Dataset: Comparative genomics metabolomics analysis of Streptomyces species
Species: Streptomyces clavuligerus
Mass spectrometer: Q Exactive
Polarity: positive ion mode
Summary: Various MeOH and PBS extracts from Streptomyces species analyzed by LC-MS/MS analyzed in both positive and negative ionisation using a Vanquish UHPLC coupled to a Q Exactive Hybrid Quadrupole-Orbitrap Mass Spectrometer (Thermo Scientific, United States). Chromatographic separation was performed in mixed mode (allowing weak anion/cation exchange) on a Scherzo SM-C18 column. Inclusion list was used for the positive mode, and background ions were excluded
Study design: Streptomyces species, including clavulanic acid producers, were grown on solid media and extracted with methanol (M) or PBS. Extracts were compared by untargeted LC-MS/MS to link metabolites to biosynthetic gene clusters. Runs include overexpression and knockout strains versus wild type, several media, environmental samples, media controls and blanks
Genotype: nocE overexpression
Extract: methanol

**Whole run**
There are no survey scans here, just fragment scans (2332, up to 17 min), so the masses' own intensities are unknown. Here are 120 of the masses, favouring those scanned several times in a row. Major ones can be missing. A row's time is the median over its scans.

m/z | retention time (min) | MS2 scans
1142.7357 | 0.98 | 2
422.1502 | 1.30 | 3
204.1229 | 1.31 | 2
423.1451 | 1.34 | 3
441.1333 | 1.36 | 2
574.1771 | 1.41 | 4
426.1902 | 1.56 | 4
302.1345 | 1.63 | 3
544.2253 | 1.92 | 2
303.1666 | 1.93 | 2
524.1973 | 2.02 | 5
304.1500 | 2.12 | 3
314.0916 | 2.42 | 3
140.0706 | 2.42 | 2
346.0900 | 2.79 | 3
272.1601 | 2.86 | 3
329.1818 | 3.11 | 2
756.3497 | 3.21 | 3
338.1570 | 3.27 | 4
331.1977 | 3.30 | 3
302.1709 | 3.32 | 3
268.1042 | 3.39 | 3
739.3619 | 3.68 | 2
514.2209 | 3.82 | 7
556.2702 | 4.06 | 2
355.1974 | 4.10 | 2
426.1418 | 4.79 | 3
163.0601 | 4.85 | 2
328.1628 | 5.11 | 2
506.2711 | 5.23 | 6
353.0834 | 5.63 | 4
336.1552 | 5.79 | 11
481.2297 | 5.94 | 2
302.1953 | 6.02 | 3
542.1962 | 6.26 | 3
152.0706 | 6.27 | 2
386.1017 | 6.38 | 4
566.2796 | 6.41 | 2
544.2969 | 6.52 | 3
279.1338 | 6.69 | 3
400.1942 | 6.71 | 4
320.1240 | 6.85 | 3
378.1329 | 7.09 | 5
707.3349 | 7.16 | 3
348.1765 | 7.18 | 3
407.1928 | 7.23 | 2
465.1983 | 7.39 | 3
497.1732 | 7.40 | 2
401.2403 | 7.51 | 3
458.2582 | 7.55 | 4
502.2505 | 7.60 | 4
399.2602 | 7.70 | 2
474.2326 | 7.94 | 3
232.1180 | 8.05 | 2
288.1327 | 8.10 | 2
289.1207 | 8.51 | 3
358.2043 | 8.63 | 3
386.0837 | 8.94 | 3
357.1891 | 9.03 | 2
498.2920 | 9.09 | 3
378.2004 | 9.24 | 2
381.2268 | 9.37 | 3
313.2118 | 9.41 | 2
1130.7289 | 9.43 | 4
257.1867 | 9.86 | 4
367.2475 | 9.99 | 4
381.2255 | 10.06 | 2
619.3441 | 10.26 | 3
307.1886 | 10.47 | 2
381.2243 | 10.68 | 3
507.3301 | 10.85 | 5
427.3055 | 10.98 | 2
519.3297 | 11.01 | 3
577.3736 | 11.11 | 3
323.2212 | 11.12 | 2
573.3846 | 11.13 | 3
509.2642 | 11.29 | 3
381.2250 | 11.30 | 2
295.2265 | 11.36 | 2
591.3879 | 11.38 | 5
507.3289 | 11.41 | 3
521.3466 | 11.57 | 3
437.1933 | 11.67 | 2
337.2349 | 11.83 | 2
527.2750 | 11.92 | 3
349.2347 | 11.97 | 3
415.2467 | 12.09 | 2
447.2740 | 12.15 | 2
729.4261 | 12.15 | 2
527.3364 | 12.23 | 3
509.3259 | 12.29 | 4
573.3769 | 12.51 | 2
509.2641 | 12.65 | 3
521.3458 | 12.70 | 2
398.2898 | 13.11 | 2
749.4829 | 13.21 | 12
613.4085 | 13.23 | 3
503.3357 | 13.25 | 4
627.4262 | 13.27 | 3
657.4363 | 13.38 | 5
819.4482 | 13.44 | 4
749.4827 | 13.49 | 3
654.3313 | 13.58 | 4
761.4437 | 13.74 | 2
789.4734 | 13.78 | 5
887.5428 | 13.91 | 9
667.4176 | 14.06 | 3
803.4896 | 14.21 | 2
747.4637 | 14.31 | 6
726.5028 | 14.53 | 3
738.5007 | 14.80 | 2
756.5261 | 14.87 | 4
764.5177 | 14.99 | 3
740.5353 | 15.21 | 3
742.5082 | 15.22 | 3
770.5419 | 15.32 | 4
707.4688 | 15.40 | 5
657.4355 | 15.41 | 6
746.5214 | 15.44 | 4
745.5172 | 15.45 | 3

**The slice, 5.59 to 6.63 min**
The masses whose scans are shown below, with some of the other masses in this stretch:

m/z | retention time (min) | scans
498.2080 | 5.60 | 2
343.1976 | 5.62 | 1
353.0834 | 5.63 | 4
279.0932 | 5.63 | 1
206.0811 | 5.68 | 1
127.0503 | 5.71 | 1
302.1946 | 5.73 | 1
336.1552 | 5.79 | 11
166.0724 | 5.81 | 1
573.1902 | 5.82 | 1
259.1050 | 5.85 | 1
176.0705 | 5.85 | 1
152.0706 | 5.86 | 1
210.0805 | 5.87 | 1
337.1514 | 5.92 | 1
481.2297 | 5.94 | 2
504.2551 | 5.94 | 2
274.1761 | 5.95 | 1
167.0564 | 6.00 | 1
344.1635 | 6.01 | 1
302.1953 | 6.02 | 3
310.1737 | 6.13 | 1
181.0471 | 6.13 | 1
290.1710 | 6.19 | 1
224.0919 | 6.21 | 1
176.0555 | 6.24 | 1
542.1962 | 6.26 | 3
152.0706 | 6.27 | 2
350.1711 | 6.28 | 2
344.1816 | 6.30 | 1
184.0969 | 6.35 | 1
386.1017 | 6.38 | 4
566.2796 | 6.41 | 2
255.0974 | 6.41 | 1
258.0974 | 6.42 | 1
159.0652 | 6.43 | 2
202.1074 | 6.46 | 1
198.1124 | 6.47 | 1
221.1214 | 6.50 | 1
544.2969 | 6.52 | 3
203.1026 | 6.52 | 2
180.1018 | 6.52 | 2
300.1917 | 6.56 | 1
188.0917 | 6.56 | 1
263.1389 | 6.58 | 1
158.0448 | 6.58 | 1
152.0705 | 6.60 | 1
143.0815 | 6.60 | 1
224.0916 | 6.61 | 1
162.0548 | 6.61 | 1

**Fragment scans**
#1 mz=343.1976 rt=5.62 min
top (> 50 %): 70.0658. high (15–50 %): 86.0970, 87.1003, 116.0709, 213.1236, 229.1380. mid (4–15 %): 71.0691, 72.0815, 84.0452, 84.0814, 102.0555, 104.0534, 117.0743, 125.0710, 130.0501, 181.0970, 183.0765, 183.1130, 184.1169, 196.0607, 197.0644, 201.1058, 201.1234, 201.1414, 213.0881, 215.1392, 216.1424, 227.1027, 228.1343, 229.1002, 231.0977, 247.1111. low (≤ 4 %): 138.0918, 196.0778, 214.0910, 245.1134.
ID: Best ion formula, uncertain: C15H27N4O5+. The call may need more than this one scan.
Peaks:
  m/z 70.0658 C4H8N+
  m/z 72.0815 C4H10N+
  m/z 84.0452 C4H6NO+
  m/z 84.0814 C5H10N+
  m/z 86.0970 C5H12N+
  m/z 102.0555 C4H8NO2+
  m/z 116.0709 C5H10NO2+
  m/z 125.0710 C6H9N2O+
  m/z 130.0501 C5H8NO3+
  m/z 181.0970 C9H13N2O2+
  m/z 183.0765 C8H11N2O3+
  m/z 183.1130 C9H15N2O2+
  m/z 196.0607 C9H10NO4+
  m/z 201.1234 C9H17N2O3+
  m/z 213.0881 C9H13N2O4+
  m/z 213.1236 C10H17N2O3+
  m/z 215.1392 C10H19N2O3+
  m/z 227.1027 C10H15N2O4+
  m/z 228.1343 C10H18N3O3+
  m/z 231.0977 C9H15N2O5+

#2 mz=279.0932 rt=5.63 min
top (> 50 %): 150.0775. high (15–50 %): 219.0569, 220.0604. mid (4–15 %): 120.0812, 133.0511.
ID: Best ion formula, uncertain: C18H16OP+. The call may need more than this one scan. Some main peaks are unassigned, so the spectrum may be mixed.

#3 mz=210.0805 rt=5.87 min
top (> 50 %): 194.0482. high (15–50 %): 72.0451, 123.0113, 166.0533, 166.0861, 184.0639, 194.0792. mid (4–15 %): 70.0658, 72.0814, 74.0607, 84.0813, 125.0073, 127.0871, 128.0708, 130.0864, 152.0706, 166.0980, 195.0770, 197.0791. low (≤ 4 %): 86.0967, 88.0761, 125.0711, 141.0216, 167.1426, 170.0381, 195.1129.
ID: By mass alone: 84.0813 C5H10N+.

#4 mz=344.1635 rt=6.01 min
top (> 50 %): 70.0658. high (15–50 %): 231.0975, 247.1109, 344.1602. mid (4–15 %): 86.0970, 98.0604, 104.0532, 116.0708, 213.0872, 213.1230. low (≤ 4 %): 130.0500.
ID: [M+H]+ of C15H25N3O4S; a weak lead is Met-Pro-Pro, CSCCC(N)C(=O)N1CCCC1C(=O)N1CCCC1C(=O)O or something close to it. Likely class: Polypeptides.
Peaks:
  m/z 70.0658 C4H8N+
  m/z 86.0970 C5H12N+
  m/z 98.0604 C5H8NO+
  m/z 104.0532 C4H10NS+
  m/z 116.0708 C5H10NO2+
  m/z 213.0872 C9H13N2O4+
  m/z 213.1230 C10H17N2O3+
  m/z 247.1109 C10H19N2O3S+
  m/z 344.1602 precursor
Structure candidates for C15H25N3O4S [M+H]+, most likely first:
  Met-Pro-Pro, CSCCC(N)C(=O)N1CCCC1C(=O)N1CCCC1C(=O)O: 43%
  none of these: 57%

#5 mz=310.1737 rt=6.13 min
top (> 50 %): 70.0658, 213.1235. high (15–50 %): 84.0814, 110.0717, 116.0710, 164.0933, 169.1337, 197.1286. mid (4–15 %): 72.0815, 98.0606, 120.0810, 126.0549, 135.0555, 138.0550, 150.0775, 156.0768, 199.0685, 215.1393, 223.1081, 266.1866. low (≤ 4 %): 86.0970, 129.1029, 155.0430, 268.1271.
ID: Best ion formula, uncertain: C13H25N3NaO4+. Another ion of the same compound would help confirm this.
Peaks:
  m/z 70.0658 C4H8N+
  m/z 72.0815 C4H10N+
  m/z 84.0814 C5H10N+
  m/z 98.0606 C5H8NO+
  m/z 110.0717 C5H8N3+
  m/z 116.0710 C5H10NO2+
  m/z 120.0810 C8H10N+
  m/z 126.0549 C6H8NO2+
  m/z 135.0555 C7H7N2O+
  m/z 138.0550 C7H8NO2+
  m/z 156.0768 C6H10N3O2+
  m/z 169.1337 C9H17N2O+
  m/z 197.1286 C10H17N2O2+
  m/z 199.0685 C6H12N2NaO4+
  m/z 213.1235 C10H17N2O3+
  m/z 215.1393 C10H19N2O3+
  m/z 223.1081 C11H15N2O3+

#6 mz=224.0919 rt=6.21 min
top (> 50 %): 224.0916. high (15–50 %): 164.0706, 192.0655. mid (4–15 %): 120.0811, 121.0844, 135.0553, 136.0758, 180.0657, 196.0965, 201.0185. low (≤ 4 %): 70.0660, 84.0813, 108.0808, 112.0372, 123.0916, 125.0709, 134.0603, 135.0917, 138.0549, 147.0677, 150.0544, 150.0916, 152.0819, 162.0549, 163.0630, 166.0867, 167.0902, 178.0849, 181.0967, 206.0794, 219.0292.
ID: Ion C11H14NO4+, likely [M+H]+ of C11H13NO4; structure open.
Peaks:
  m/z 70.0660 C4H8N+
  m/z 84.0813 C5H10N+
  m/z 120.0811 C8H10N+
  m/z 134.0603 C8H8NO+
  m/z 136.0758 C8H10NO+
  m/z 150.0544 C8H8NO2+
  m/z 150.0916 C9H12NO+
  m/z 162.0549 C9H8NO2+
  m/z 164.0706 C9H10NO2+
  m/z 180.0657 C9H10NO3+
  m/z 192.0655 C10H10NO3+
  m/z 196.0965 C10H14NO3+
  m/z 224.0916 precursor

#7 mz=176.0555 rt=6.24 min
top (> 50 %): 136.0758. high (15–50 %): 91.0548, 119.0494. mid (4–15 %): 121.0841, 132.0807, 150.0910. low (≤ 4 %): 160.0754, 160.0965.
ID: Best ion formula, uncertain: C6H10NO5+. A better scan would help confirm this. Some main peaks are unassigned, so the spectrum may be mixed.

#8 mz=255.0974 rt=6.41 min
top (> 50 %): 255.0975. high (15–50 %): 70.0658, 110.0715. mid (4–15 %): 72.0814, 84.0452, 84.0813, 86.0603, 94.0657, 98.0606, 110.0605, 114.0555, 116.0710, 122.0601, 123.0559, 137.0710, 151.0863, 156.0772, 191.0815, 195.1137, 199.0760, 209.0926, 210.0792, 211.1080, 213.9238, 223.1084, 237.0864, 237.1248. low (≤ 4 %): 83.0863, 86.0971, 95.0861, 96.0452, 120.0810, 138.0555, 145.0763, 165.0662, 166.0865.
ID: Ion formula C11H15N2O5+; adduct and structure open.
Peaks:
  m/z 70.0658 C4H8N+
  m/z 72.0814 C4H10N+
  m/z 83.0863 C6H11+
  m/z 84.0452 C4H6NO+
  m/z 84.0813 C5H10N+
  m/z 86.0603 C4H8NO+
  m/z 86.0971 C5H12N+
  m/z 94.0657 C6H8N+
  m/z 95.0861 C7H11+
  m/z 96.0452 C5H6NO+
  m/z 98.0606 C5H8NO+
  m/z 110.0605 C6H8NO+
  m/z 114.0555 C5H8NO2+
  m/z 116.0710 C5H10NO2+
  m/z 120.0810 C8H10N+
  m/z 122.0601 C7H8NO+
  m/z 123.0559 C6H7N2O+
  m/z 137.0710 C7H9N2O+
  m/z 138.0555 C7H8NO2+
  m/z 145.0763 C9H9N2+
  m/z 151.0863 C8H11N2O+
  m/z 165.0662 C8H9N2O2+
  m/z 166.0865 C9H12NO2+
  m/z 191.0815 C10H11N2O2+
  m/z 209.0926 C10H13N2O3+
  m/z 211.1080 C10H15N2O3+
  m/z 237.0864 C11H13N2O4+
  m/z 255.0975 precursor

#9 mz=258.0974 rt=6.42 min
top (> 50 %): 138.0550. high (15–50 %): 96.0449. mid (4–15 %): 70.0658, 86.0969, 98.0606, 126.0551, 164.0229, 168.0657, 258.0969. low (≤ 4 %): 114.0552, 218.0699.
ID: Ion formula C11H16NO6+; adduct and structure open.
Peaks:
  m/z 70.0658 C4H8N+
  m/z 86.0969 C5H12N+
  m/z 96.0449 C5H6NO+
  m/z 98.0606 C5H8NO+
  m/z 126.0551 C6H8NO2+
  m/z 138.0550 C7H8NO2+
  m/z 168.0657 C8H10NO3+
  m/z 258.0969 precursor
Structure candidates for C11H17NO7 [M+H-H2O]+, most likely first:
  C=CC(=O)N(C(C)=O)C1C(O)OC(CO)C(O)C1O: 25%
  CC(O)=NC1C2OCC(O2)C(O)C1OC(C)C(=O)O: 3%
  none of these: 72%

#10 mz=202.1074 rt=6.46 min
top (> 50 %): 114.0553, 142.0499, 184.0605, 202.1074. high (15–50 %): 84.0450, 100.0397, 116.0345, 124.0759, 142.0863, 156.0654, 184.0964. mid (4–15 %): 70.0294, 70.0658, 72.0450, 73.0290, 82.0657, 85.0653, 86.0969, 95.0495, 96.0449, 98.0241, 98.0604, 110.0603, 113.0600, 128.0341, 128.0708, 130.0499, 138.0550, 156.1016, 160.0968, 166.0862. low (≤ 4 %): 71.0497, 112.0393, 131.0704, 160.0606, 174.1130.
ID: Ion formula C9H16NO4+; adduct and structure open.
Peaks:
  m/z 70.0294 C3H4NO+
  m/z 70.0658 C4H8N+
  m/z 72.0450 C3H6NO+
  m/z 73.0290 C3H5O2+
  m/z 82.0657 C5H8N+
  m/z 84.0450 C4H6NO+
  m/z 85.0653 C5H9O+
  m/z 86.0969 C5H12N+
  m/z 95.0495 C6H7O+
  m/z 96.0449 C5H6NO+
  m/z 98.0241 C4H4NO2+
  m/z 98.0604 C5H8NO+
  m/z 100.0397 C4H6NO2+
  m/z 110.0603 C6H8NO+
  m/z 113.0600 C6H9O2+
  m/z 114.0553 C5H8NO2+
  m/z 116.0345 C4H6NO3+
  m/z 124.0759 C7H10NO+
  m/z 128.0341 C5H6NO3+
  m/z 128.0708 C6H10NO2+
  m/z 130.0499 C5H8NO3+
  m/z 138.0550 C7H8NO2+
  m/z 142.0499 C6H8NO3+
  m/z 142.0863 C7H12NO2+
  m/z 156.0654 C7H10NO3+
  m/z 156.1016 C8H14NO2+
  m/z 160.0968 C7H14NO3+
  m/z 166.0862 C9H12NO2+
  m/z 184.0964 C9H14NO3+
  m/z 202.1074 precursor
Structure candidates for C9H17NO5 [M+H-H2O]+, most likely first:
  pantothenic acid, CC(C)(CO)C(O)C(=O)NCCC(=O)O: 22%
  none of these: 78%

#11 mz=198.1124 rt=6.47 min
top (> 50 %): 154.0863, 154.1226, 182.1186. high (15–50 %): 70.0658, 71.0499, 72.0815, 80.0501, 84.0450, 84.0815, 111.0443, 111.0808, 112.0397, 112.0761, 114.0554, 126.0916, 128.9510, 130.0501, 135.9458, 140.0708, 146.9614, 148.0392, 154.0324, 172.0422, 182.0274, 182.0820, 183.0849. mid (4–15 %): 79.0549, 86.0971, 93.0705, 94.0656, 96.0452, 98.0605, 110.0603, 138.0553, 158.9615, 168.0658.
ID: Ion formula C10H16NO3+; adduct and structure open.
Peaks:
  m/z 70.0658 C4H8N+
  m/z 71.0499 C4H7O+
  m/z 72.0815 C4H10N+
  m/z 79.0549 C6H7+
  m/z 80.0501 C5H6N+
  m/z 84.0450 C4H6NO+
  m/z 84.0815 C5H10N+
  m/z 86.0971 C5H12N+
  m/z 93.0705 C7H9+
  m/z 94.0656 C6H8N+
  m/z 96.0452 C5H6NO+
  m/z 98.0605 C5H8NO+
  m/z 110.0603 C6H8NO+
  m/z 111.0443 C6H7O2+
  m/z 111.0808 C7H11O+
  m/z 112.0397 C5H6NO2+
  m/z 112.0761 C6H10NO+
  m/z 114.0554 C5H8NO2+
  m/z 126.0916 C7H12NO+
  m/z 130.0501 C5H8NO3+
  m/z 138.0553 C7H8NO2+
  m/z 140.0708 C7H10NO2+
  m/z 154.0863 C8H12NO2+
  m/z 154.1226 C9H16NO+
  m/z 168.0658 C8H10NO3+
  m/z 182.0820 C9H12NO3+

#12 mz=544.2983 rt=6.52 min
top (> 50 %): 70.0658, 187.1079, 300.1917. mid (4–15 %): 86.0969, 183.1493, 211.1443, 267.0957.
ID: Ion C24H42N5O9+, likely [M+H]+ of C24H41N5O9; structure open.
Peaks:
  m/z 70.0658 C4H8N+
  m/z 86.0969 C5H12N+
  m/z 183.1493 C10H19N2O+
  m/z 187.1079 C8H15N2O3+
  m/z 211.1443 C11H19N2O2+
  m/z 300.1917 C14H26N3O4+

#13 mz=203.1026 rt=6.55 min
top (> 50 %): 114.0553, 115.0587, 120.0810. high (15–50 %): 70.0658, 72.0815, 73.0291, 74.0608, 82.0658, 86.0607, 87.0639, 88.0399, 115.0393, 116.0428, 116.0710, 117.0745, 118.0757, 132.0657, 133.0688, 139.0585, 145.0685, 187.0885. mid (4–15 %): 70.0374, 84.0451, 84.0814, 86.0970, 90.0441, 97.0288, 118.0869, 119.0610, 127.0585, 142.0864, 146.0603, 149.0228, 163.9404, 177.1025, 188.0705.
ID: Best ion formula, uncertain: C8H15N2O4+.

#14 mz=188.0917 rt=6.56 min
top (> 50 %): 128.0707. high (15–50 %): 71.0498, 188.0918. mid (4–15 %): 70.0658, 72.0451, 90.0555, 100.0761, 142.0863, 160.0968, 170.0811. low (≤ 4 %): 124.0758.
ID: Ion C8H14NO4+, likely [M+H]+ of C8H13NO4; structure open.
Peaks:
  m/z 70.0658 C4H8N+
  m/z 71.0498 C4H7O+
  m/z 72.0451 C3H6NO+
  m/z 90.0555 C3H8NO2+
  m/z 100.0761 C5H10NO+
  m/z 128.0707 C6H10NO2+
  m/z 142.0863 C7H12NO2+
  m/z 160.0968 C7H14NO3+
  m/z 170.0811 C8H12NO3+
  m/z 188.0918 precursor

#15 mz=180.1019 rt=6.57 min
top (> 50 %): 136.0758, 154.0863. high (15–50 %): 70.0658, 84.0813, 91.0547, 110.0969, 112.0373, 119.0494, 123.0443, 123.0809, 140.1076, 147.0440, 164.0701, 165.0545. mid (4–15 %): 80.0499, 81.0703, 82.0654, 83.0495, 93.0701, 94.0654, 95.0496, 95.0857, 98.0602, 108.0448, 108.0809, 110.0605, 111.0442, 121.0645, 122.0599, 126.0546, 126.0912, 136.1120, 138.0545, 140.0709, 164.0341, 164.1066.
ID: Ion formula C10H14NO2+; adduct and structure open.
Peaks:
  m/z 70.0658 C4H8N+
  m/z 80.0499 C5H6N+
  m/z 81.0703 C6H9+
  m/z 82.0654 C5H8N+
  m/z 83.0495 C5H7O+
  m/z 84.0813 C5H10N+
  m/z 91.0547 C7H7+
  m/z 93.0701 C7H9+
  m/z 94.0654 C6H8N+
  m/z 95.0496 C6H7O+
  m/z 95.0857 C7H11+
  m/z 98.0602 C5H8NO+
  m/z 108.0448 C6H6NO+
  m/z 108.0809 C7H10N+
  m/z 110.0605 C6H8NO+
  m/z 110.0969 C7H12N+
  m/z 111.0442 C6H7O2+
  m/z 119.0494 C8H7O+
  m/z 121.0645 C8H9O+
  m/z 122.0599 C7H8NO+
  m/z 123.0443 C7H7O2+
  m/z 123.0809 C8H11O+
  m/z 126.0546 C6H8NO2+
  m/z 126.0912 C7H12NO+
  m/z 136.0758 C8H10NO+
  m/z 136.1120 C9H14N+
  m/z 138.0545 C7H8NO2+
  m/z 140.0709 C7H10NO2+
  m/z 154.0863 C8H12NO2+
  m/z 164.0701 C9H10NO2+

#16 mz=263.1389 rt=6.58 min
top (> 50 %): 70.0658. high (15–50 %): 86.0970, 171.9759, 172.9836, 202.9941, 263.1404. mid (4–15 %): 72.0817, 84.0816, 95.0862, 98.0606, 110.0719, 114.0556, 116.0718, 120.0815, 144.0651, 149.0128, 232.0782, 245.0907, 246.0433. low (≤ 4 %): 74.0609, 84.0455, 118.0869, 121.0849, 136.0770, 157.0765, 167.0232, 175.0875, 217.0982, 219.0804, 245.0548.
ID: Ion C14H19N2O3+, likely [M+H]+ of C14H18N2O3; structure open. Likely class: Carboxylic acids and derivatives.
Peaks:
  m/z 70.0658 C4H8N+
  m/z 72.0817 C4H10N+
  m/z 84.0816 C5H10N+
  m/z 86.0970 C5H12N+
  m/z 95.0862 C7H11+
  m/z 98.0606 C5H8NO+
  m/z 114.0556 C5H8NO2+
  m/z 120.0815 C8H10N+
  m/z 144.0651 C6H10NO3+
  m/z 263.1404 precursor

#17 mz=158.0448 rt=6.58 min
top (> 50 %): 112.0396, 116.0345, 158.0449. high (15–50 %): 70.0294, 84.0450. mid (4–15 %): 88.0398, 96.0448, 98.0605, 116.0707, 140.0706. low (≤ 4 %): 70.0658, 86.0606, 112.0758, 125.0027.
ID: Ion formula C6H8NO4+; adduct and structure open.
Peaks:
  m/z 70.0294 C3H4NO+
  m/z 84.0450 C4H6NO+
  m/z 88.0398 C3H6NO2+
  m/z 96.0448 C5H6NO+
  m/z 112.0396 C5H6NO2+
  m/z 116.0345 C4H6NO3+
  m/z 158.0449 precursor
Structure candidates, most likely first:
  3-hydroxy-2-(2-oxopropanoylamino)propanoic acid, CC(=O)C(=O)NC(CO)C(=O)O as [M+H-H2O]+: 8%
  2-(ethynylamino)butanedioic acid, C#CNC(CC(=O)O)C(=O)O as [M+H]+: 8%
  Clavam-2-carboxylate, O=C(O)C1CN2C(=O)CC2O1 as [M+H]+: 4%
  none of these: 80%

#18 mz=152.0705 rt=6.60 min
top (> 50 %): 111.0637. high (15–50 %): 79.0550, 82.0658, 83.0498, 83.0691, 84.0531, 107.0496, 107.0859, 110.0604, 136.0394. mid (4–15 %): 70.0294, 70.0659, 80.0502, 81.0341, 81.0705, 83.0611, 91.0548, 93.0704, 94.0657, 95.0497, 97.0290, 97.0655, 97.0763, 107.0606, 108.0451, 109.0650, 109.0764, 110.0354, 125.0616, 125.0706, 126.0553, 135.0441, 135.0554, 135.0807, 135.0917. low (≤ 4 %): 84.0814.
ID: Ion formula C8H10NO2+; adduct and structure open. Some main peaks are unassigned, so the spectrum may be mixed.

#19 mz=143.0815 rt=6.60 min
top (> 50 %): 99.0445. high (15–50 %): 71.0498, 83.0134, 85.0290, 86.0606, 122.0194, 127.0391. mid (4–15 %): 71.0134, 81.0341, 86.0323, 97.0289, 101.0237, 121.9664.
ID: Ion formula C6H11N2O2+; adduct and structure open.
Peaks:
  m/z 71.0134 C3H3O2+
  m/z 71.0498 C4H7O+
  m/z 81.0341 C5H5O+
  m/z 83.0134 C4H3O2+
  m/z 85.0290 C4H5O2+
  m/z 86.0606 C4H8NO+
  m/z 97.0289 C5H5O2+
  m/z 99.0445 C5H7O2+

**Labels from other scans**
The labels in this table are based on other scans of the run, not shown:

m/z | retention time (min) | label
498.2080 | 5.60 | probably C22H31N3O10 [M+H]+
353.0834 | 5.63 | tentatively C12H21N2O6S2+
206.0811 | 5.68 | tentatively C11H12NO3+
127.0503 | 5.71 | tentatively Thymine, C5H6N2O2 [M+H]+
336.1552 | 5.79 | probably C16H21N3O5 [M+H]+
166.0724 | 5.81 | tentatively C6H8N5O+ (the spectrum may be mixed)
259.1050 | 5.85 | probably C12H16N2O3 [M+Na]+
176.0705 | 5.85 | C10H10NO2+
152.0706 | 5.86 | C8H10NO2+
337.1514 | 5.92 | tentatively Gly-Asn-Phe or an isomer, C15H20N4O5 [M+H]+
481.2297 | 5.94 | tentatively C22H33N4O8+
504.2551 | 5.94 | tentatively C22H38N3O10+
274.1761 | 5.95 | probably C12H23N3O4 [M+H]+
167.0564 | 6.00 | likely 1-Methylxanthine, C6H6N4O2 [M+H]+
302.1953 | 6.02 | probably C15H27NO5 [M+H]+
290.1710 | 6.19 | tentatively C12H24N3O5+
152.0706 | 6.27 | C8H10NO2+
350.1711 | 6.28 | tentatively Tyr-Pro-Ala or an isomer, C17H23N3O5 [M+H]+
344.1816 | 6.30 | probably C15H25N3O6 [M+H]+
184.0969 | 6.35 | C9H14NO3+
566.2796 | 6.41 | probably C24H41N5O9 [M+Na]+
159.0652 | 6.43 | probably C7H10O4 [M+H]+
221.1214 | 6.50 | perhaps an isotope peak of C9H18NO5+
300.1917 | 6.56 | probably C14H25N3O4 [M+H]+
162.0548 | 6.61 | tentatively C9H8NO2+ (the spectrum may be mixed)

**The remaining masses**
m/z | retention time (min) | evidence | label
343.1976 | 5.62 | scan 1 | tentatively C15H27N4O5+
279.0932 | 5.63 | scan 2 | tentatively C18H16OP+ (the spectrum may be mixed)
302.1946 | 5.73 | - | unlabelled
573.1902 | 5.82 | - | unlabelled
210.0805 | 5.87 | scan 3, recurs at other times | unlabelled (perhaps background, or a peak's tail)
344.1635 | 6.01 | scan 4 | tentatively Met-Pro-Pro or an isomer, C15H25N3O4S [M+H]+
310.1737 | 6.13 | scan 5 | tentatively C13H25N3NaO4+
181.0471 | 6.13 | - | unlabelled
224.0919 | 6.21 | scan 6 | probably C11H13NO4 [M+H]+
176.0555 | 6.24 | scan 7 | tentatively C6H10NO5+ (the spectrum may be mixed)
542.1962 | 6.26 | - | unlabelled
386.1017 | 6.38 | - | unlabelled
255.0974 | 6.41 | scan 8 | C11H15N2O5+
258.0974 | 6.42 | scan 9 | C11H16NO6+
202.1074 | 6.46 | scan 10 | C9H16NO4+
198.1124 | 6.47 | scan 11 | C10H16NO3+
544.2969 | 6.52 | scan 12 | probably C24H41N5O9 [M+H]+
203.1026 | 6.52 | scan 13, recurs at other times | tentatively C8H15N2O4+ (perhaps background, or a peak's tail)
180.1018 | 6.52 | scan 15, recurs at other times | C10H14NO2+ (perhaps background, or a peak's tail)
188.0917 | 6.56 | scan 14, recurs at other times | probably C8H13NO4 [M+H]+ (perhaps background, or a peak's tail)
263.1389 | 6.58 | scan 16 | probably C14H18N2O3 [M+H]+
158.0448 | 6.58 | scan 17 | C6H8NO4+
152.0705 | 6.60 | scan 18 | probably C8H10NO2+ (the spectrum may be mixed)
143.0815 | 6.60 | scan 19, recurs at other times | C6H11N2O2+ (perhaps background, or a peak's tail)
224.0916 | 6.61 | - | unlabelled